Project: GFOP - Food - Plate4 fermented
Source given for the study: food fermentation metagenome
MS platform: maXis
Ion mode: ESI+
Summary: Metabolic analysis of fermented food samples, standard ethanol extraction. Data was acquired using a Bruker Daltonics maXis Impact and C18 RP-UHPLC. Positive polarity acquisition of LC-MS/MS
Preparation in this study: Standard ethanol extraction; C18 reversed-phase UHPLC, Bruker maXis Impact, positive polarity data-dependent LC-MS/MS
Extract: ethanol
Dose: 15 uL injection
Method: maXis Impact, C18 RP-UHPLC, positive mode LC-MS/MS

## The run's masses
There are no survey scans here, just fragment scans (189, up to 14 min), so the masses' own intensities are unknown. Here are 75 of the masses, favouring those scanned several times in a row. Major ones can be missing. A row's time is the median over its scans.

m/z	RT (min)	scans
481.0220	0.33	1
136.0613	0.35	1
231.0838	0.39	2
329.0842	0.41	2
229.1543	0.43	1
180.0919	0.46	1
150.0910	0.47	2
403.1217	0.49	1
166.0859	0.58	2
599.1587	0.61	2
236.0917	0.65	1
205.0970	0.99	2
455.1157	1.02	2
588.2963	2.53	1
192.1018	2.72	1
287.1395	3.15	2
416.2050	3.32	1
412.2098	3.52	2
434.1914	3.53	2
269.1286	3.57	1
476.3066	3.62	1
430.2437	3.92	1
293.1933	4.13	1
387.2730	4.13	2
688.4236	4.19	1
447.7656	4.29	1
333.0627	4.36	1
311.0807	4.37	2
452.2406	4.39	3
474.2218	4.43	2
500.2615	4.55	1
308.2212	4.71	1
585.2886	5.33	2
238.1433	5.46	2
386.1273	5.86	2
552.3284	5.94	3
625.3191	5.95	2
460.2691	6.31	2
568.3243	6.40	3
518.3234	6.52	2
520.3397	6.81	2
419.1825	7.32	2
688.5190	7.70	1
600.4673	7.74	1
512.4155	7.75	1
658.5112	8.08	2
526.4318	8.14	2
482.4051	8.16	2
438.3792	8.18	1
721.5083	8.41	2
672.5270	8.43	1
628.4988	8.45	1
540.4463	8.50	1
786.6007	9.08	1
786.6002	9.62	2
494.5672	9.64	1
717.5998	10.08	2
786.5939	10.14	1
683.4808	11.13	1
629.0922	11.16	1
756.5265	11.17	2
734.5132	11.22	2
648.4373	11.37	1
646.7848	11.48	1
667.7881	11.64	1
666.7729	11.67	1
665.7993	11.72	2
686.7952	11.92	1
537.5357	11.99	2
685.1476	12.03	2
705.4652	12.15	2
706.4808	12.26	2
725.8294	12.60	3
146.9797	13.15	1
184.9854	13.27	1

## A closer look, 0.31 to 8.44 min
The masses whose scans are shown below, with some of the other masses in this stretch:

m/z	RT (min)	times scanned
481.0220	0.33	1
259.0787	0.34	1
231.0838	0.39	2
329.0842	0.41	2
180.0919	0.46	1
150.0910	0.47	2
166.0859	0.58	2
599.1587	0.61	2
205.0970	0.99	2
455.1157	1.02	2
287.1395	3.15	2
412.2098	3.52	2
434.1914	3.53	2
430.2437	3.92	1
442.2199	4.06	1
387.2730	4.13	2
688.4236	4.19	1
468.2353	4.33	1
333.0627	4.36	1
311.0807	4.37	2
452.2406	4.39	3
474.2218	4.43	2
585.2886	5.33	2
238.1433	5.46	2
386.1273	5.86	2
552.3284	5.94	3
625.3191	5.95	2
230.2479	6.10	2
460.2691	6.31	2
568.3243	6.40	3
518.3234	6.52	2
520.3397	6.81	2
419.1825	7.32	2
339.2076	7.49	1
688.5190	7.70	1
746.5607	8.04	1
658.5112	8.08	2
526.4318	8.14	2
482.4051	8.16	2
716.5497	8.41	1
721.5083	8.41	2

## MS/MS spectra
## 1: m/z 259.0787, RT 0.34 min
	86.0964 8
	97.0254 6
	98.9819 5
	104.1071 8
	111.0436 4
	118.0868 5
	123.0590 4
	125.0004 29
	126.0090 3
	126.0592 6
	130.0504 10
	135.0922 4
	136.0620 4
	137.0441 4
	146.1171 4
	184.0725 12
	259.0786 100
Losses from the precursor: C6H10O5 to 97.0254.

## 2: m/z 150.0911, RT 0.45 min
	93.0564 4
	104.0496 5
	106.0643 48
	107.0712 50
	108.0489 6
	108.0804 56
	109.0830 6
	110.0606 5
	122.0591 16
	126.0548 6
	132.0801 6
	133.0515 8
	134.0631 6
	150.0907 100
Likely formula C9H11NO ([M+H]+, ion C9H12NO+).
Annotated peaks:
- 104.0496 C7H6N+ (C2H6O lost)
- 106.0643 C7H8N+ (C2H4O lost)
- 108.0804 C7H10N+ (C2H2O lost)
- 110.0606 C6H8NO+ (C3H4 lost)
- 122.0591 C7H8NO+ (C2H4 lost)
- 132.0801 C9H10N+ (H2O lost)
- 150.0907 C9H12NO+ (precursor)

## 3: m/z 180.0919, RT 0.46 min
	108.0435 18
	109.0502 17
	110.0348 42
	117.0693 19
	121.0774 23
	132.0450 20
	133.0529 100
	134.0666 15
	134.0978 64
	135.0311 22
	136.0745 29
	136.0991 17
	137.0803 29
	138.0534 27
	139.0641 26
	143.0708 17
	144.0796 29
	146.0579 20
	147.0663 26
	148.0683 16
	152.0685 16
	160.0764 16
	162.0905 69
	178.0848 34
Low-mass fragments fit 117.0693 C9H9+.

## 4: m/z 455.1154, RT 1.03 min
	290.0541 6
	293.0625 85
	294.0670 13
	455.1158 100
Likely formula C18H24O12 ([M+Na]+, ion C18H24NaO12+).
Chance of each structure for C18H24O12 [M+Na]+:
- Griselinoside, COC(=O)C1=COC(OC2OC(CO)C(O)C(O)C2O)C2C(C(=O)OC)CC(=O)C12: 0.31
- Asperulosidic acid, CC(=O)OCC1=CC(O)C2C(C(=O)O)=COC(OC3OC(CO)C(O)C(O)C3O)C12: 0.06
- none of these: 0.63
Annotated peaks:
- 293.0625 C12H14NaO7+ (C6H10O5 lost)
- 455.1158 C18H24NaO12+ (precursor)

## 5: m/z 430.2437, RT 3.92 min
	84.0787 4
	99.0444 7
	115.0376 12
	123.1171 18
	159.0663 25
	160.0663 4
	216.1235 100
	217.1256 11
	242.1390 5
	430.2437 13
Low-mass fragments fit 123.1171 C9H15+, 99.0444 C5H7O2+.

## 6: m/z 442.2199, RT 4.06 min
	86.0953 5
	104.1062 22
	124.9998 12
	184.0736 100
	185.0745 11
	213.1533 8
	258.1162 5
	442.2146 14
Tentative composition C18H37NO9P+. Class: Glycerophospholipids.
Chance of each structure for C18H36NO9P [M+H]+:
- CC(=O)OC(COCCCCCCCC(=O)O)COP(=O)([O-])OCC[N+](C)(C)C: 0.13
- none of these: 0.87
Annotated peaks:
- 86.0953 C5H12N+
- 104.1062 C5H14NO+
- 124.9998 C2H6O4P+
- 184.0736 C5H15NO4P+
- 442.2146 C18H37NO9P+ (precursor)

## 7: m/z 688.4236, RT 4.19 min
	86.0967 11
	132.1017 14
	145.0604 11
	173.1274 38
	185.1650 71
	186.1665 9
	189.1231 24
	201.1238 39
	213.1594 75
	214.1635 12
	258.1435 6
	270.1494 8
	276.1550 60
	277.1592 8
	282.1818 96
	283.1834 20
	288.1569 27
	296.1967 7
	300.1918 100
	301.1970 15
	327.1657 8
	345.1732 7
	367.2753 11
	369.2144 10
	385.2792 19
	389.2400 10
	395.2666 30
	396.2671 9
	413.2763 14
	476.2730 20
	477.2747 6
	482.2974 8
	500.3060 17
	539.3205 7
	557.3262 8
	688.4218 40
Low-mass fragments fit 145.0604 C5H9N2O3+, 132.1017 C6H14NO2+, 86.0967 C5H12N+.

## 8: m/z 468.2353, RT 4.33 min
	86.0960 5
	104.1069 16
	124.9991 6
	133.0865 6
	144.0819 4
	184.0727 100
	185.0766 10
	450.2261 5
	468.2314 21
Tentatively the lipid LPC 12:2;O2 (C20H38NO9P, [M+H]+).
Annotated peaks:
- 86.0960 C5H12N+
- 104.1069 C5H14NO+
- 124.9991 C2H6O4P+
- 184.0727 C5H15NO4P+
- 468.2314 C20H39NO9P+ (precursor)

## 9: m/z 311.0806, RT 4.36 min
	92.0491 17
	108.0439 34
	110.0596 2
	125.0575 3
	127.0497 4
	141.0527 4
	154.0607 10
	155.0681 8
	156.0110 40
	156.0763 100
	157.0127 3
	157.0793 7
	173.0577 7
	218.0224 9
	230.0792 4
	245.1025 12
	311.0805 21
Likely Sulfadimethoxine, COc1cc(NS(=O)(=O)c2ccc(N)cc2)nc(OC)n1 (C12H14N4O4S, [M+H]+). Class: Benzene and substituted derivatives.
Chance of each structure for C12H14N4O4S [M+H]+:
- Sulfadimethoxine, COc1cc(NS(=O)(=O)c2ccc(N)cc2)nc(OC)n1: 0.79
- sulphamoprine, COc1cc(OC)nc(NS(=O)(=O)c2ccc(N)cc2)n1: 0.09
- Sulfadoxine, COc1ncnc(NS(=O)(=O)c2ccc(N)cc2)c1OC: 0.05
- none of these: 0.07
Annotated peaks:
- 92.0491 C6H6N+ (piece *c1ccc(N)cc1)
- 108.0439 C6H6NO+
- 154.0607 C6H8N3O2+ (piece *Nc1cc(OC)nc(OC)n1)
- 156.0110 C6H6NO2S+ (piece *S(=O)(=O)c1ccc(N)cc1)
- 156.0763 C6H10N3O2+ (piece *Nc1cc(OC)nc(OC)n1)
- 218.0224 C6H8N3O4S+ (piece *S(=O)(=O)Nc1cc(OC)nc(OC)n1)
- 245.1025 C12H13N4O2+ (H2O2S lost)
- 311.0805 C12H15N4O4S+ (precursor)

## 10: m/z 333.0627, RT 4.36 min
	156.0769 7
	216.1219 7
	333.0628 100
Elutes with scan 9, and the two masses fit one molecule, C12H14N4O4S, as [M+H]+ there and [M+Na]+ here. Likely Sulfadimethoxine, COc1cc(NS(=O)(=O)c2ccc(N)cc2)nc(OC)n1 (C12H14N4O4S, [M+Na]+). Class: Benzene and substituted derivatives. Another ion of the same compound would help confirm this.

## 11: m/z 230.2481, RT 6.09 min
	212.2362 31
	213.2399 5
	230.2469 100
Likely formula C14H31NO ([M+H]+, ion C14H32NO+).
Annotated peaks:
- 212.2362 C14H30N+ (H2O lost)
- 230.2469 C14H32NO+ (precursor)

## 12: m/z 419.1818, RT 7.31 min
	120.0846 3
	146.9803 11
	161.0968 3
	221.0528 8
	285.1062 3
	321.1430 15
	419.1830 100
Tentative composition C24H28NaO5+. Another ion of the same compound would help confirm this.

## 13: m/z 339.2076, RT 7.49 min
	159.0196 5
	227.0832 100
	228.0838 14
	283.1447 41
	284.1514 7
Losses from the precursor: C4H8 to 283.1447. Candidate ion formulas, none certain: C24H28Na+ 0.10.

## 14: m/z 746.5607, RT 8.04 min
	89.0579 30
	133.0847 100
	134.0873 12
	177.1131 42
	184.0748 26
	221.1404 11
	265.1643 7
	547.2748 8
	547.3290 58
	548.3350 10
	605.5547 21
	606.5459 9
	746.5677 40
Tentative composition C37H80NO13+. This scan alone may not settle the call.
Annotated peaks:
- 133.0847 C6H13O3+
- 184.0748 C12H10NO+
- 221.1404 C13H19NO2+•
- 265.1643 C12H25O6+
- 547.3290 C24H51O13+ (C13H29N lost)
- 746.5677 C37H80NO13+ (precursor)

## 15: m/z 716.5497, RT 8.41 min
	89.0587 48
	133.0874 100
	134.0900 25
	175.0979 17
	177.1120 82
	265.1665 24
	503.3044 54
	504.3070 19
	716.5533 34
Tentative composition C36H78NO12+. Class: Organooxygen compounds.
Annotated peaks:
- 89.0587 C4H9O2+
- 175.0979 C11H13NO+•
- 177.1120 C8H17O4+
- 265.1665 C15H23NO3+•
- 503.3044 C22H47O12+
- 716.5533 C36H78NO12+ (precursor)

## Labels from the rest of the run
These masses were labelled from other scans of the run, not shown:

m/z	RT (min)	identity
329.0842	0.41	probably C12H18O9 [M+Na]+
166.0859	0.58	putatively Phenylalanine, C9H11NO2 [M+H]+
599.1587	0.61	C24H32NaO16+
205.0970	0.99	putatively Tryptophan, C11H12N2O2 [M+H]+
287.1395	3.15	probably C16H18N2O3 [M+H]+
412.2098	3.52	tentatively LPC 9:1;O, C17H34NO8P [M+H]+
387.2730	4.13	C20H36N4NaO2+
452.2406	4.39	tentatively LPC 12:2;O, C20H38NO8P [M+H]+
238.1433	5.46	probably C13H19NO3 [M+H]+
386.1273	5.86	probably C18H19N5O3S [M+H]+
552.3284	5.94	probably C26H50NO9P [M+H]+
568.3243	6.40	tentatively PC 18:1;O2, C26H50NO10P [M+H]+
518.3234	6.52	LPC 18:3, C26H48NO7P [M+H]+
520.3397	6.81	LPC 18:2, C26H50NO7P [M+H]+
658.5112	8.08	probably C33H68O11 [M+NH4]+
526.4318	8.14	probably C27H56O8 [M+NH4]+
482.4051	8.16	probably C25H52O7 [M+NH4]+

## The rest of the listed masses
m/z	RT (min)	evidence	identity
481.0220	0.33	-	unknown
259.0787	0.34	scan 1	unknown
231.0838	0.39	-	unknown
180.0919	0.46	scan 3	unknown
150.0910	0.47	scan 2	probably C9H11NO [M+H]+
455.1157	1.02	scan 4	probably C18H24O12 [M+Na]+
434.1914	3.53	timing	probably [M+Na]+ of the molecule that gives 412.2098 (tentatively LPC 9:1;O)
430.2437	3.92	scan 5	unknown
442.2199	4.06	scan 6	tentatively C18H37NO9P+
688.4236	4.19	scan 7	unknown
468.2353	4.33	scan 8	tentatively LPC 12:2;O2, C20H38NO9P [M+H]+
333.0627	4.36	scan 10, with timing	probably [M+Na]+ of the molecule that gives 311.0807 (likely Sulfadimethoxine), often an added standard
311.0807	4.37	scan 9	likely Sulfadimethoxine, C12H14N4O4S [M+H]+, often an added standard
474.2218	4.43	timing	probably [M+Na]+ of the molecule that gives 452.2406 (tentatively LPC 12:2;O)
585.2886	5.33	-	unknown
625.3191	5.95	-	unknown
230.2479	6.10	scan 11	probably C14H31NO [M+H]+
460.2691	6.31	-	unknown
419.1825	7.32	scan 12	tentatively C24H28NaO5+
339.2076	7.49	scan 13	unknown
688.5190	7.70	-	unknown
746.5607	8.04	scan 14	tentatively C37H80NO13+
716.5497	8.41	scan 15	tentatively C36H78NO12+
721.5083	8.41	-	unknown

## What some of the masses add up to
- At 3.52 min, 2 masses probably come from one molecule, tentatively LPC 9:1;O (C17H34NO8P): 412.2098 [M+H]+ and 434.1914 [M+Na]+.
- At 4.37 min, 2 masses probably come from one molecule, likely Sulfadimethoxine (C12H14N4O4S), often an added standard: 311.0807 [M+H]+ and 333.0627 [M+Na]+.
- At 4.39 min, 2 masses probably come from one molecule, tentatively LPC 12:2;O (C20H38NO8P): 452.2406 [M+H]+ and 474.2218 [M+Na]+.